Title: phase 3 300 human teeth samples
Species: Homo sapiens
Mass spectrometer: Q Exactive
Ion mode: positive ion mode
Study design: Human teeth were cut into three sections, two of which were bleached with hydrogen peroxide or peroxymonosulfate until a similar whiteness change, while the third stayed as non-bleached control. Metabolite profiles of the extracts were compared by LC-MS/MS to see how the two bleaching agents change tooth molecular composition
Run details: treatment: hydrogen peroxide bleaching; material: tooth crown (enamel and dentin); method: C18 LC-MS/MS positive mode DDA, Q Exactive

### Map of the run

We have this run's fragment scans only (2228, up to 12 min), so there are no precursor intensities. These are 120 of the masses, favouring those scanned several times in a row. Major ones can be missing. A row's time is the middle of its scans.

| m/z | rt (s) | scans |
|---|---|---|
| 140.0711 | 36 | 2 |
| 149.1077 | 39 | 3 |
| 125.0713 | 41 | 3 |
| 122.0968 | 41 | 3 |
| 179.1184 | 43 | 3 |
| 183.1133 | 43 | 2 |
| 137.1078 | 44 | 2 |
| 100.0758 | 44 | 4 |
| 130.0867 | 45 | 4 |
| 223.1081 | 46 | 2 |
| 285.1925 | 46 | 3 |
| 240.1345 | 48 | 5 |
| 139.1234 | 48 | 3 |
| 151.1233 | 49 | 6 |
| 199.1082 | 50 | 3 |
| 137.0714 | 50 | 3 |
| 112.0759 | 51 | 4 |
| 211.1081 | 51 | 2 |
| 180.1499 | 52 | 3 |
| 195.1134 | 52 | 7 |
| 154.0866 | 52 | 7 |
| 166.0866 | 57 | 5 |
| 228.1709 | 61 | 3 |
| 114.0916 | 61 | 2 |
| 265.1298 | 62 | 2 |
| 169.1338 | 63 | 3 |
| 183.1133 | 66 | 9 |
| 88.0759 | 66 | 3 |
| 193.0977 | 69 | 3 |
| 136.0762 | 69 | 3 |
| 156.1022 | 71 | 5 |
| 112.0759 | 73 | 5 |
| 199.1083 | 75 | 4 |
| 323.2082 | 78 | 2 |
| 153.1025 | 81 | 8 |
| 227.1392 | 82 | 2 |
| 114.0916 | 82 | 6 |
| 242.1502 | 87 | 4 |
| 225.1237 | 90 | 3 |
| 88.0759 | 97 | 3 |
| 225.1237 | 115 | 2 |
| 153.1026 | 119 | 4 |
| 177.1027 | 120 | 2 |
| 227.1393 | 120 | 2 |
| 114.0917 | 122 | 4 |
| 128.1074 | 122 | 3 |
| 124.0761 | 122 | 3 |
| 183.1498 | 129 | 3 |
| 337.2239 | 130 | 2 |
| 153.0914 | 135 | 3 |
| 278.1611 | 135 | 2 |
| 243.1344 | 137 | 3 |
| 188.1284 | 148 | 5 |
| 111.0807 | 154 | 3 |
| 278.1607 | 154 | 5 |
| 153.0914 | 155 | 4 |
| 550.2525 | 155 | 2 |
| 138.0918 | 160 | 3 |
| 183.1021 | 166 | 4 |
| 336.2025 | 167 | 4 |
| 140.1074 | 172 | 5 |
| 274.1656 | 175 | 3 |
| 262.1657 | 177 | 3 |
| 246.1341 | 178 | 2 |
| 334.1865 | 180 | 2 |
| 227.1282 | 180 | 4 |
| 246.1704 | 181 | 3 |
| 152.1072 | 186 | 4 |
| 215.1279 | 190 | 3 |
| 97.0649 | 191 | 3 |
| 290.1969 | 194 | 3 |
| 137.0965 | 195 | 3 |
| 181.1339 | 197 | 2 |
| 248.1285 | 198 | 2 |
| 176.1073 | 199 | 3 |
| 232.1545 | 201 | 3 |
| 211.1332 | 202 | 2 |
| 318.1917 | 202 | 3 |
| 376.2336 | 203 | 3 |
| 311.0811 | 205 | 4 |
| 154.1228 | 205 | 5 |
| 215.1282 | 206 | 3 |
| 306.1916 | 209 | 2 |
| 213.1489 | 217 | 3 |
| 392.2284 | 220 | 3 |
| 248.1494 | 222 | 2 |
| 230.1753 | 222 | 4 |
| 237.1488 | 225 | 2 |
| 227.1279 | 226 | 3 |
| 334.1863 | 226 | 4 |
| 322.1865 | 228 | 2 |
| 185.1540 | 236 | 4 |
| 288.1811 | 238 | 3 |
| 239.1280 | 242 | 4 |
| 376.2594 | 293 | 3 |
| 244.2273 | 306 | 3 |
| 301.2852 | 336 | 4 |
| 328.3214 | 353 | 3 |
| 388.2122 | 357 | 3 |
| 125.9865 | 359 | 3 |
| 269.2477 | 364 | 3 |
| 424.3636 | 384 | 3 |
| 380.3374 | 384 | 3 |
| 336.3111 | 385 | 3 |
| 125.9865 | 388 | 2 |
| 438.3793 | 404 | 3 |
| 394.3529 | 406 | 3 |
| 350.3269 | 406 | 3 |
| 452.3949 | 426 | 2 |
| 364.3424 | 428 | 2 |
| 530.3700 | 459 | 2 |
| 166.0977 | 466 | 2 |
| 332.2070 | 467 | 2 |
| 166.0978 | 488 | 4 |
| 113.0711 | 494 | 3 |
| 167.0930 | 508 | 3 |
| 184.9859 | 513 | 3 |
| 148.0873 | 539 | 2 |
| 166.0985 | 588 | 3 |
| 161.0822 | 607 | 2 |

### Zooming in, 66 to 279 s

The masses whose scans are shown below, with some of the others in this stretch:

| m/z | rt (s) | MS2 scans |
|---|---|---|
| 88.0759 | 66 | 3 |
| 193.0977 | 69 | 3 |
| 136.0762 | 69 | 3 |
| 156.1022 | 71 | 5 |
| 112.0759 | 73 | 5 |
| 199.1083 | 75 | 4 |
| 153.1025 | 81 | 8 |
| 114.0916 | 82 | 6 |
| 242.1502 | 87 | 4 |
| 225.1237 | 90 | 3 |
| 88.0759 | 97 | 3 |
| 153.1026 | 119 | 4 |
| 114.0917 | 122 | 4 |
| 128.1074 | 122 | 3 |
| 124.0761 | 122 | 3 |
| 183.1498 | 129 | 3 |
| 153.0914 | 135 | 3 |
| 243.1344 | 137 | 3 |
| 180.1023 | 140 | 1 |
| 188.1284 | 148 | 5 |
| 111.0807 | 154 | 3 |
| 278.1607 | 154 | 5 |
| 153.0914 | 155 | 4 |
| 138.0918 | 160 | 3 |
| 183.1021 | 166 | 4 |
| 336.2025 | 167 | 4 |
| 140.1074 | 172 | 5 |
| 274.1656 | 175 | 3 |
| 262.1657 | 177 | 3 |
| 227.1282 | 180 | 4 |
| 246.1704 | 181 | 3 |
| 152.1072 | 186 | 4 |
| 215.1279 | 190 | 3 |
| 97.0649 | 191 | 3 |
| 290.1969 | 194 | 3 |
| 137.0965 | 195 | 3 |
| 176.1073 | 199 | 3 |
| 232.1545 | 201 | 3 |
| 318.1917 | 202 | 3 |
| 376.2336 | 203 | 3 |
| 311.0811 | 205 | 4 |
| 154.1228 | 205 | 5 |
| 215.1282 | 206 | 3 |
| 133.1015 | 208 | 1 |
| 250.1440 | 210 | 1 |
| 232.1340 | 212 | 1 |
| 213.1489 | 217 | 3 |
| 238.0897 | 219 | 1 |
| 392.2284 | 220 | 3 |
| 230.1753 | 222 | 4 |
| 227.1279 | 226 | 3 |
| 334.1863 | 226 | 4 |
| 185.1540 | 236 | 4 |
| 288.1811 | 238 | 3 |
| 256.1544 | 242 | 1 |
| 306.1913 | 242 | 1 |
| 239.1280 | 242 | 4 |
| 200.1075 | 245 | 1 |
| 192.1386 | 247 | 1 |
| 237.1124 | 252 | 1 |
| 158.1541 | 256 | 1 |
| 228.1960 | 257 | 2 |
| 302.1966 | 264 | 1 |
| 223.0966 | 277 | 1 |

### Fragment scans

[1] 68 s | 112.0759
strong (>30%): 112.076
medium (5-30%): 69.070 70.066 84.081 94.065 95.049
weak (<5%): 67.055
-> The ion is C6H10NO+. (p = 1.00).
Peaks: 67.055 C5H7+ (CH3NO lost); 69.070 C5H9+ (HNCO lost); 70.066 C4H8N+ (C2H2O lost); 84.081 C5H10N+ (CO lost); 94.065 C6H8N+ (H2O lost); 95.049 C6H7O+ (NH3 lost); 112.076 C6H10NO+ precursor

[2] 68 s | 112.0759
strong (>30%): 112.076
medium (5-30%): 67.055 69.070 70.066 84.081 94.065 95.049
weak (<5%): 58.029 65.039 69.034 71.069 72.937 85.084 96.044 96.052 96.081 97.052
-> The ion is C6H10NO+. (p = 1.00).
Peaks: 58.029 C2H4NO+ (C4H6 lost); 67.055 C5H7+ (CH3NO lost); 69.034 C4H5O+ (C2H5N lost); 69.070 C5H9+ (HNCO lost); 70.066 C4H8N+ (C2H2O lost); 84.081 C5H10N+ (CO lost); 94.065 C6H8N+ (H2O lost); 95.049 C6H7O+ (NH3 lost); 112.076 C6H10NO+ precursor

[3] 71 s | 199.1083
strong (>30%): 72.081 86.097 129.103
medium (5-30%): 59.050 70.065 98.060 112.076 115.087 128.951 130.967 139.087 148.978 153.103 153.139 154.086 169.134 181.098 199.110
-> The ion is C9H15N2O3+. (p = 1.00). Likely class: Carboxylic acids and derivatives.
Peaks: 59.050 C3H7O+; 70.065 C4H8N+; 72.081 C4H10N+; 86.097 C5H12N+; 98.060 C5H8NO+; 112.076 C6H10NO+ (C3H5NO2 lost); 115.087 C5H11N2O+ (C4H4O2 lost); 129.103 C6H13N2O+ (C3H2O2 lost); 139.087 C7H11N2O+ (C2H4O2 lost); 153.103 C8H13N2O+ (CH2O2 lost); 154.086 C8H12NO2+ (CH3NO lost); 181.098 C9H13N2O2+ (H2O lost); 199.110 C9H15N2O3+ precursor

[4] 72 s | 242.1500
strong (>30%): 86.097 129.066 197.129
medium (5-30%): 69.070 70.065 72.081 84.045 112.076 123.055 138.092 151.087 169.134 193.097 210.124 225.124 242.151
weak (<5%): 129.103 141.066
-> Ion C11H20N3O3+, likely [M+H]+ of C11H19N3O3; structure open. (p = 0.71). Likely class: Carboxylic acids and derivatives.
Peaks: 69.070 C5H9+; 70.065 C4H8N+; 72.081 C4H10N+; 84.045 C4H6NO+; 86.097 C5H12N+; 112.076 C6H10NO+; 123.055 C6H7N2O+; 129.066 C5H9N2O2+; 129.103 C6H13N2O+; 138.092 C8H12NO+; 141.066 C6H9N2O2+; 151.087 C8H11N2O+ (C3H9NO2 lost); 169.134 C9H17N2O+ (C2H3NO2 lost); 193.097 C10H13N2O2+; 197.129 C10H17N2O2+ (CH3NO lost); 210.124 C10H16N3O2+ (CH4O lost); 225.124 C11H17N2O3+ (NH3 lost); 242.151 C11H20N3O3+ precursor
Structure candidates for C11H19N3O3 [M+H]+, most likely first: CC(C)CC1NC(=O)C(CCC(N)=O)NC1=O, p=0.50; CC(C)CC(NC(=O)C1CCC(=O)N1)C(N)=O, p=0.14; none of these, p=0.36

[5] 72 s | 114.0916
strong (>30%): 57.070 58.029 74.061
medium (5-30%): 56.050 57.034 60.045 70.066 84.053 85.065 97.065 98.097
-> The ion is C6H12NO+. (p = 1.00).
Peaks: 56.050 C3H6N+ (C3H6O lost); 57.034 C3H5O+ (C3H7N lost); 57.070 C4H9+ (C2H3NO lost); 58.029 C2H4NO+ (C4H8 lost); 60.045 C2H6NO+ (C4H6 lost); 70.066 C4H8N+ (C2H4O lost); 74.061 C3H8NO+ (C3H4 lost); 85.065 C5H9O+ (CH3N lost); 97.065 C6H9O+ (NH3 lost)

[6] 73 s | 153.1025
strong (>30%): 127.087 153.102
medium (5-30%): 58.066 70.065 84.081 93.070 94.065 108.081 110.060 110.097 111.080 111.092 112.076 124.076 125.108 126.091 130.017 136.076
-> The ion is C8H13N2O+. (p = 0.97).
Peaks: 58.066 C3H8N+ (C5H5NO lost); 70.065 C4H8N+ (C4H5NO lost); 84.081 C5H10N+ (C3H3NO lost); 93.070 C7H9+ (CH4N2O lost); 94.065 C6H8N+ (C2H5NO lost); 108.081 C7H10N+ (CH3NO lost); 110.060 C6H8NO+ (C2H5N lost); 110.097 C7H12N+ (HNCO lost); 111.080 C7H11O+ (CH2N2 lost); 111.092 C6H11N2+ (C2H2O lost); 112.076 C6H10NO+ (C2H3N lost); 124.076 C7H10NO+ (CH3N lost); 125.108 C7H13N2+ (CO lost); 126.091 C7H12NO+ (HCN lost); 127.087 C6H11N2O+ (C2H2 lost); 136.076 C8H10NO+ (NH3 lost); 153.102 C8H13N2O+ precursor

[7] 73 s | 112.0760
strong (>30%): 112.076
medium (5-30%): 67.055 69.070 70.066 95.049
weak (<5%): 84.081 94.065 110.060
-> The ion is C6H10NO+. (p = 1.00).
Peaks: 67.055 C5H7+ (CH3NO lost); 69.070 C5H9+ (HNCO lost); 70.066 C4H8N+ (C2H2O lost); 84.081 C5H10N+ (CO lost); 94.065 C6H8N+ (H2O lost); 95.049 C6H7O+ (NH3 lost); 112.076 C6H10NO+ precursor

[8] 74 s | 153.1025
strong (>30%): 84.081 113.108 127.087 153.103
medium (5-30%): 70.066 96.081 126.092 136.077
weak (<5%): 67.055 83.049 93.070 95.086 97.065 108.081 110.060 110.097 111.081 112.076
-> Ion formula probably C8H13N2O+. (p = 0.81).
Peaks: 70.066 C4H8N+ (C4H5NO lost); 84.081 C5H10N+ (C3H3NO lost); 93.070 C7H9+ (CH4N2O lost); 96.081 C6H10N+ (C2H3NO lost); 112.076 C6H10NO+ (C2H3N lost); 126.092 C7H12NO+ (HCN lost); 127.087 C6H11N2O+ (C2H2 lost); 136.077 C8H10NO+ (NH3 lost); 153.103 C8H13N2O+ precursor

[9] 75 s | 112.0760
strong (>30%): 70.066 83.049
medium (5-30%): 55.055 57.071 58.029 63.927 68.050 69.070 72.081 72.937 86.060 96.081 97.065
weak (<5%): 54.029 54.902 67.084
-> The ion is C6H10NO+. (p = 1.00).
Peaks: 55.055 C4H7+ (C2H3NO lost); 57.071 C4H9+ (C2HNO lost); 58.029 C2H4NO+ (C4H6 lost); 68.050 C4H6N+ (C2H4O lost); 69.070 C5H9+ (HNCO lost); 70.066 C4H8N+ (C2H2O lost); 83.049 C5H7O+ (CH3N lost); 86.060 C4H8NO+ (C2H2 lost)
Structure candidates, most likely first: 3-methyl-N-methylidenebut-2-enamide, C=NC(=O)C=C(C)C as [M+H]+, p=0.11; N-(hydroxymethyl)-3-methylbut-2-enamide, CC(C)=CC(=O)NCO as [M+H-H2O]+, p=0.04; none of these, p=0.85

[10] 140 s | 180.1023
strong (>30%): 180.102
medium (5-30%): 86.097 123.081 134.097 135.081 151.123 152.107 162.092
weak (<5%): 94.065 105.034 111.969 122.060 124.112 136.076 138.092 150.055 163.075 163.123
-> Ion C10H14NO2+, likely [M+H]+ of C10H13NO2; structure open. (p = 0.85).
Peaks: 94.065 C6H8N+ (C4H6O2 lost); 105.034 C7H5O+ (C3H9NO lost); 122.060 C7H8NO+ (C3H6O lost); 123.081 C8H11O+ (C2H3NO lost); 124.112 C8H14N+ (C2O2 lost); 134.097 C9H12N+ (CH2O2 lost); 135.081 C9H11O+ (CH3NO lost); 136.076 C8H10NO+ (C2H4O lost); 138.092 C8H12NO+ (C2H2O lost); 150.055 C8H8NO2+ (C2H6 lost); 152.107 C9H14NO+ (CO lost); 162.092 C10H12NO+ (H2O lost); 163.075 C10H11O2+ (NH3 lost); 180.102 C10H14NO2+ precursor

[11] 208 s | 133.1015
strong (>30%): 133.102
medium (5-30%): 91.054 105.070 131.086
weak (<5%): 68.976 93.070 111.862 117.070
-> The ion is C10H13+. (p = 1.00).
Peaks: 91.054 C7H7+ (C3H6 lost); 93.070 C7H9+ (C3H4 lost); 105.070 C8H9+ (C2H4 lost); 117.070 C9H9+ (CH4 lost); 133.102 C10H13+ precursor

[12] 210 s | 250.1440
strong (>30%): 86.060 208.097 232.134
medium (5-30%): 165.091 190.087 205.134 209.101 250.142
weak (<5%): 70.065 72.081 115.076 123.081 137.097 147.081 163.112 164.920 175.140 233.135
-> The ion is C14H20NO3+. (p = 0.99).
Peaks: 86.060 C4H8NO+; 123.081 C8H11O+; 137.097 C9H13O+; 165.091 C10H13O2+ (C4H7NO lost); 190.087 C11H12NO2+ (C3H8O lost); 208.097 C11H14NO3+ (C3H6 lost); 232.134 C14H18NO2+ (H2O lost); 250.142 C14H20NO3+ precursor

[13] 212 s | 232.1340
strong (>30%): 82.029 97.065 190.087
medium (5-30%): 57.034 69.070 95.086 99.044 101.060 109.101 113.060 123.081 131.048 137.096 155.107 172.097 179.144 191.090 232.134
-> The ion is C14H18NO2+. (p = 0.91).
Peaks: 57.034 C3H5O+; 69.070 C5H9+; 82.029 C4H4NO+; 95.086 C7H11+; 97.065 C6H9O+; 99.044 C5H7O2+; 101.060 C5H9O2+; 109.101 C8H13+; 113.060 C6H9O2+; 123.081 C8H11O+; 137.096 C9H13O+ (C5H5NO lost); 155.107 C9H15O2+ (C5H3N lost); 190.087 C11H12NO2+ (C3H6 lost); 232.134 C14H18NO2+ precursor

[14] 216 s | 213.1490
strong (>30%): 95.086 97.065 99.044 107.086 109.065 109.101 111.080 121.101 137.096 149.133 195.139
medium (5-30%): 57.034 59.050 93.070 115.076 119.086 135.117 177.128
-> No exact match. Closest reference: 12-Hydroxy lauric acid, O=C(O)CCCCCCCCCCCO ([M+H-H2O]+ 199.1693), shifted by +13.9793 (+O -H2). (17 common, 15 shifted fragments) Ion formula C12H21O3+. The scaffold is a hypothesis.
Peaks: 57.034 C3H5O+; 59.050 C3H7O+; 93.070 C7H9+; 95.086 C7H11+; 97.065 C6H9O+; 99.044 C5H7O2+; 107.086 C8H11+; 109.065 C7H9O+; 109.101 C8H13+; 111.080 C7H11O+; 115.076 C6H11O2+ (C6H10O lost); 121.101 C9H13+ (C3H8O3 lost); 135.117 C10H15+ (C2H6O3 lost); 137.096 C9H13O+ (C3H8O2 lost); 177.128 C12H17O+ (2 H2O lost); 195.139 C12H19O2+ (H2O lost)

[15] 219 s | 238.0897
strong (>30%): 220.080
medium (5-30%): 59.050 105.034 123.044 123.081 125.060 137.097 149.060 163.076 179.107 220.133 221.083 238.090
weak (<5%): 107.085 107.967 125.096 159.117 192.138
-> The ion is C12H16NO2S+. (p = 0.96).
Peaks: 59.050 C3H7O+; 105.034 C7H5O+; 123.044 C7H7O2+; 123.081 C8H11O+; 125.060 C7H9O2+; 137.097 C9H13O+; 149.060 C9H9O2+ (C3H7NS lost); 159.117 C12H15+ (HNO2S lost); 163.076 C10H11O2+ (C2H5NS lost); 179.107 C11H15O2+ (CHNS lost); 220.080 C12H14NOS+ (H2O lost); 238.090 C12H16NO2S+ precursor

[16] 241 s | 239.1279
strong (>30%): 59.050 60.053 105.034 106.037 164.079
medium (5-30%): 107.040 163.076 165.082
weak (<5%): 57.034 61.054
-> Ion C13H19O4+, likely [M+H]+ of C13H18O4; structure open. (p = 0.95). Likely class: Benzene and substituted derivatives.
Peaks: 57.034 C3H5O+; 59.050 C3H7O+; 105.034 C7H5O+; 163.076 C10H11O2+ (C3H8O2 lost)

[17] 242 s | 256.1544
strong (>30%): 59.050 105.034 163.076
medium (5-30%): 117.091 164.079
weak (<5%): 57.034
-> Elutes with scan 16, and the two masses fit one molecule, C13H18O4, as [M+H]+ there and [M+NH4]+ here. That would make the ion C13H22NO4+.
Peaks: 59.050 C3H7O+; 105.034 C7H5O+; 117.091 C6H13O2+; 163.076 C10H11O2+

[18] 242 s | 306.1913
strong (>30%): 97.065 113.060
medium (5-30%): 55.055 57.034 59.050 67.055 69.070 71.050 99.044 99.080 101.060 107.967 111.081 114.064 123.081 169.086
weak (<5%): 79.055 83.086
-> Ion C14H28NO6+, likely [M+NH4]+ of C14H24O6; structure open. (p = 0.95).
Peaks: 55.055 C4H7+; 57.034 C3H5O+; 59.050 C3H7O+; 67.055 C5H7+; 69.070 C5H9+; 71.050 C4H7O+; 79.055 C6H7+; 83.086 C6H11+; 97.065 C6H9O+; 99.044 C5H7O2+; 99.080 C6H11O+; 101.060 C5H9O2+; 111.081 C7H11O+; 113.060 C6H9O2+; 123.081 C8H11O+

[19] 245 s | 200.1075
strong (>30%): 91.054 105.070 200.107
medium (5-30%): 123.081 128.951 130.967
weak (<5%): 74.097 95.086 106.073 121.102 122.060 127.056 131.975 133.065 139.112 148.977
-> The ion is C13H14NO+. (p = 1.00).
Peaks: 91.054 C7H7+; 105.070 C8H9+ (C5H5NO lost); 122.060 C7H8NO+ (C6H6 lost); 123.081 C8H11O+ (C5H3N lost); 200.107 C13H14NO+ precursor

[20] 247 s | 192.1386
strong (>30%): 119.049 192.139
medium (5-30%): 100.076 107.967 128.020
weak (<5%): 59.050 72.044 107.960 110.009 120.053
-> The ion is C12H18NO+. (p = 1.00). Likely class: Benzene and substituted derivatives.
Peaks: 100.076 C5H10NO+ (C7H8 lost); 119.049 C8H7O+ (C4H11N lost); 192.139 C12H18NO+ precursor

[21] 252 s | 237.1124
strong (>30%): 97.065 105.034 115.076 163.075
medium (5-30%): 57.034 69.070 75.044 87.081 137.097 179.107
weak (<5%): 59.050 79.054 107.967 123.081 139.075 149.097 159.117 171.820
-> Ion C13H17O4+, likely [M+H]+ of C13H16O4; structure open. (p = 0.92). Likely class: Benzene and substituted derivatives.
Peaks: 57.034 C3H5O+; 69.070 C5H9+; 75.044 C3H7O2+; 87.081 C5H11O+; 97.065 C6H9O+; 105.034 C7H5O+; 115.076 C6H11O2+; 123.081 C8H11O+; 137.097 C9H13O+; 163.075 C10H11O2+ (C3H6O2 lost); 179.107 C11H15O2+ (C2H2O2 lost)

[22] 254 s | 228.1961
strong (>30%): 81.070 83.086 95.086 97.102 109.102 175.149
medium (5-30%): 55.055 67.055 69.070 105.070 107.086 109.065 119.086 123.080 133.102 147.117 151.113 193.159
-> The ion is C13H26NO2+. (p = 1.00). Likely class: Fatty Acyls.
Peaks: 55.055 C4H7+; 67.055 C5H7+; 69.070 C5H9+; 81.070 C6H9+; 83.086 C6H11+; 95.086 C7H11+; 97.102 C7H13+; 105.070 C8H9+; 107.086 C8H11+; 109.065 C7H9O+; 109.102 C8H13+; 119.086 C9H11+; 123.080 C8H11O+; 133.102 C10H13+; 147.117 C11H15+; 151.113 C10H15O+; 175.149 C13H19+ (2 H2O + NH3 lost); 193.159 C13H21O+ (H2O + NH3 lost)

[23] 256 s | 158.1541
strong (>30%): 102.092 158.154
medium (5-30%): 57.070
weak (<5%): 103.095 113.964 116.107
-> Ion C9H20NO+, likely [M+H]+ of C9H19NO; structure open. (p = 0.98).
Peaks: 57.070 C4H9+; 102.092 C5H12NO+ (C4H8 lost); 158.154 C9H20NO+ precursor

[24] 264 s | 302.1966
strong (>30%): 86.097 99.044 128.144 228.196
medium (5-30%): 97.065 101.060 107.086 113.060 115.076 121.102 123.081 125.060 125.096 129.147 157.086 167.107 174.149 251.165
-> The ion is C15H28NO5+. (p = 0.99).
Peaks: 97.065 C6H9O+; 99.044 C5H7O2+; 101.060 C5H9O2+; 107.086 C8H11+; 113.060 C6H9O2+; 115.076 C6H11O2+; 121.102 C9H13+; 123.081 C8H11O+; 125.060 C7H9O2+; 125.096 C8H13O+; 157.086 C8H13O3+; 167.107 C10H15O2+; 174.149 C9H20NO2+; 228.196 C13H26NO2+ (C2H2O3 lost)

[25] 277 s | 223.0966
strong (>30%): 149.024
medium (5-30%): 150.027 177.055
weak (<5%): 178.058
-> Diethyl phthalate, CCOC(=O)c1ccccc1C(=O)OCC; C12H14O4, [M+H]+. No standard was run. (p = 0.91). Likely class: Benzene and substituted derivatives.
Peaks: 149.024 C8H5O3+ (C4H10O lost); 177.055 C10H9O3+ (C2H6O lost)
Structure candidates for C12H14O4 [M+H]+, most likely first: Diethyl phthalate, CCOC(=O)c1ccccc1C(=O)OCC, p=0.91; none of these, p=0.09

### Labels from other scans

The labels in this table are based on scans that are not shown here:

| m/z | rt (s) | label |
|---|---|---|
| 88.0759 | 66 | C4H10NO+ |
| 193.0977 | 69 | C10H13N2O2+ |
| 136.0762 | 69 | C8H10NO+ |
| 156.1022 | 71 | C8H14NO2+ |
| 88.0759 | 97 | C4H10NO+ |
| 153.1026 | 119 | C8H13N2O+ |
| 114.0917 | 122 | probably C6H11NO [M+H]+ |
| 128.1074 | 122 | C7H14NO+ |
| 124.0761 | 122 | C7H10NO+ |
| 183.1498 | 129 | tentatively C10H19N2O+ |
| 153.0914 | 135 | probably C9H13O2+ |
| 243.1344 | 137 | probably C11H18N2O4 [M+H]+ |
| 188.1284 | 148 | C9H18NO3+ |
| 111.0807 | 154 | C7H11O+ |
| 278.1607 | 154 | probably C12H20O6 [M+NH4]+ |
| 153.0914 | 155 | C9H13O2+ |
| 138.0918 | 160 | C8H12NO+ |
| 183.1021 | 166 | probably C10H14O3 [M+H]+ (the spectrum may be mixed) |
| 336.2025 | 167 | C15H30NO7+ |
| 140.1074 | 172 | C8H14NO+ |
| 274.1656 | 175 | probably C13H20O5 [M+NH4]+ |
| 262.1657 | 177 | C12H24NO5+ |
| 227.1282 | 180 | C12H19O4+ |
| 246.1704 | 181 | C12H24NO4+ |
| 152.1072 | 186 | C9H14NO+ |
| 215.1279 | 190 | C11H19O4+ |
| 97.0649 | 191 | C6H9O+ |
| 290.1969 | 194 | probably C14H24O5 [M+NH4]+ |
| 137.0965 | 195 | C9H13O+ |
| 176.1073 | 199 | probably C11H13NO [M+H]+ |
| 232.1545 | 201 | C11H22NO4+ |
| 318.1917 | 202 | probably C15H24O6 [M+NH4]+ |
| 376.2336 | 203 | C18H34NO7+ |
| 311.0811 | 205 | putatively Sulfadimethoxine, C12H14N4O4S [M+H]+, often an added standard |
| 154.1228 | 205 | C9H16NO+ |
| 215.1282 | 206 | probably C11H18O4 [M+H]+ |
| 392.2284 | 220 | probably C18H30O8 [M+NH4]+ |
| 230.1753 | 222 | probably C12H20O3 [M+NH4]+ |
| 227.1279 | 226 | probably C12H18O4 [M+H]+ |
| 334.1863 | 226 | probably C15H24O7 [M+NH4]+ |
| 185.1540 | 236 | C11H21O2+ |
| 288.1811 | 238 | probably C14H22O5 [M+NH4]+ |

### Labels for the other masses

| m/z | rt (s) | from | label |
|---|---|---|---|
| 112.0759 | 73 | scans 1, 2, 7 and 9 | C6H10NO+ |
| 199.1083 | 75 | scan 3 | C9H15N2O3+ |
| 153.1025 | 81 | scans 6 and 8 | C8H13N2O+ |
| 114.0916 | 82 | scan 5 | C6H12NO+ |
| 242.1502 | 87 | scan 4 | probably C11H19N3O3 [M+H]+ |
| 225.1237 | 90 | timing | probably [M+H-NH3]+ of the molecule that gives 242.1502 (C11H19N3O3) |
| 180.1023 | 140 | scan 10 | probably C10H13NO2 [M+H]+ |
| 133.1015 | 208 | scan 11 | C10H13+ |
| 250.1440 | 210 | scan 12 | C14H20NO3+ |
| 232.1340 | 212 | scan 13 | C14H18NO2+ |
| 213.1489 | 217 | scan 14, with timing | probably [M+H]+ of the molecule that gives 230.1753 (C12H20O3) |
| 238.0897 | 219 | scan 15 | C12H16NO2S+ |
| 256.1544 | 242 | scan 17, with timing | probably [M+NH4]+ of the molecule that gives 239.1280 (C13H18O4) |
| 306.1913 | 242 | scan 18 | probably C14H24O6 [M+NH4]+ |
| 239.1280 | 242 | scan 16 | probably C13H18O4 [M+H]+ |
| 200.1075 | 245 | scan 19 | C13H14NO+ |
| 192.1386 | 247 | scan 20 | C12H18NO+ |
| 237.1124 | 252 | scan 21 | probably C13H16O4 [M+H]+ |
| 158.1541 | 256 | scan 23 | probably C9H19NO [M+H]+ |
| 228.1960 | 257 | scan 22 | C13H26NO2+ |
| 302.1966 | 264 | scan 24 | C15H28NO5+ |
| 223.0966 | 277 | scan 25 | Diethyl phthalate, C12H14O4 [M+H]+, usually a lab contaminant |

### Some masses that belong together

- At 87 s, 2 masses probably come from one molecule, C11H19N3O3: 242.1502 [M+H]+ and 225.1237 [M+H-NH3]+.
- At 222 s, 2 masses probably come from one molecule, C12H20O3: 230.1753 [M+NH4]+ and 213.1489 [M+H]+.
- At 242 s, 2 masses probably come from one molecule, C13H18O4: 239.1280 [M+H]+ and 256.1544 [M+NH4]+.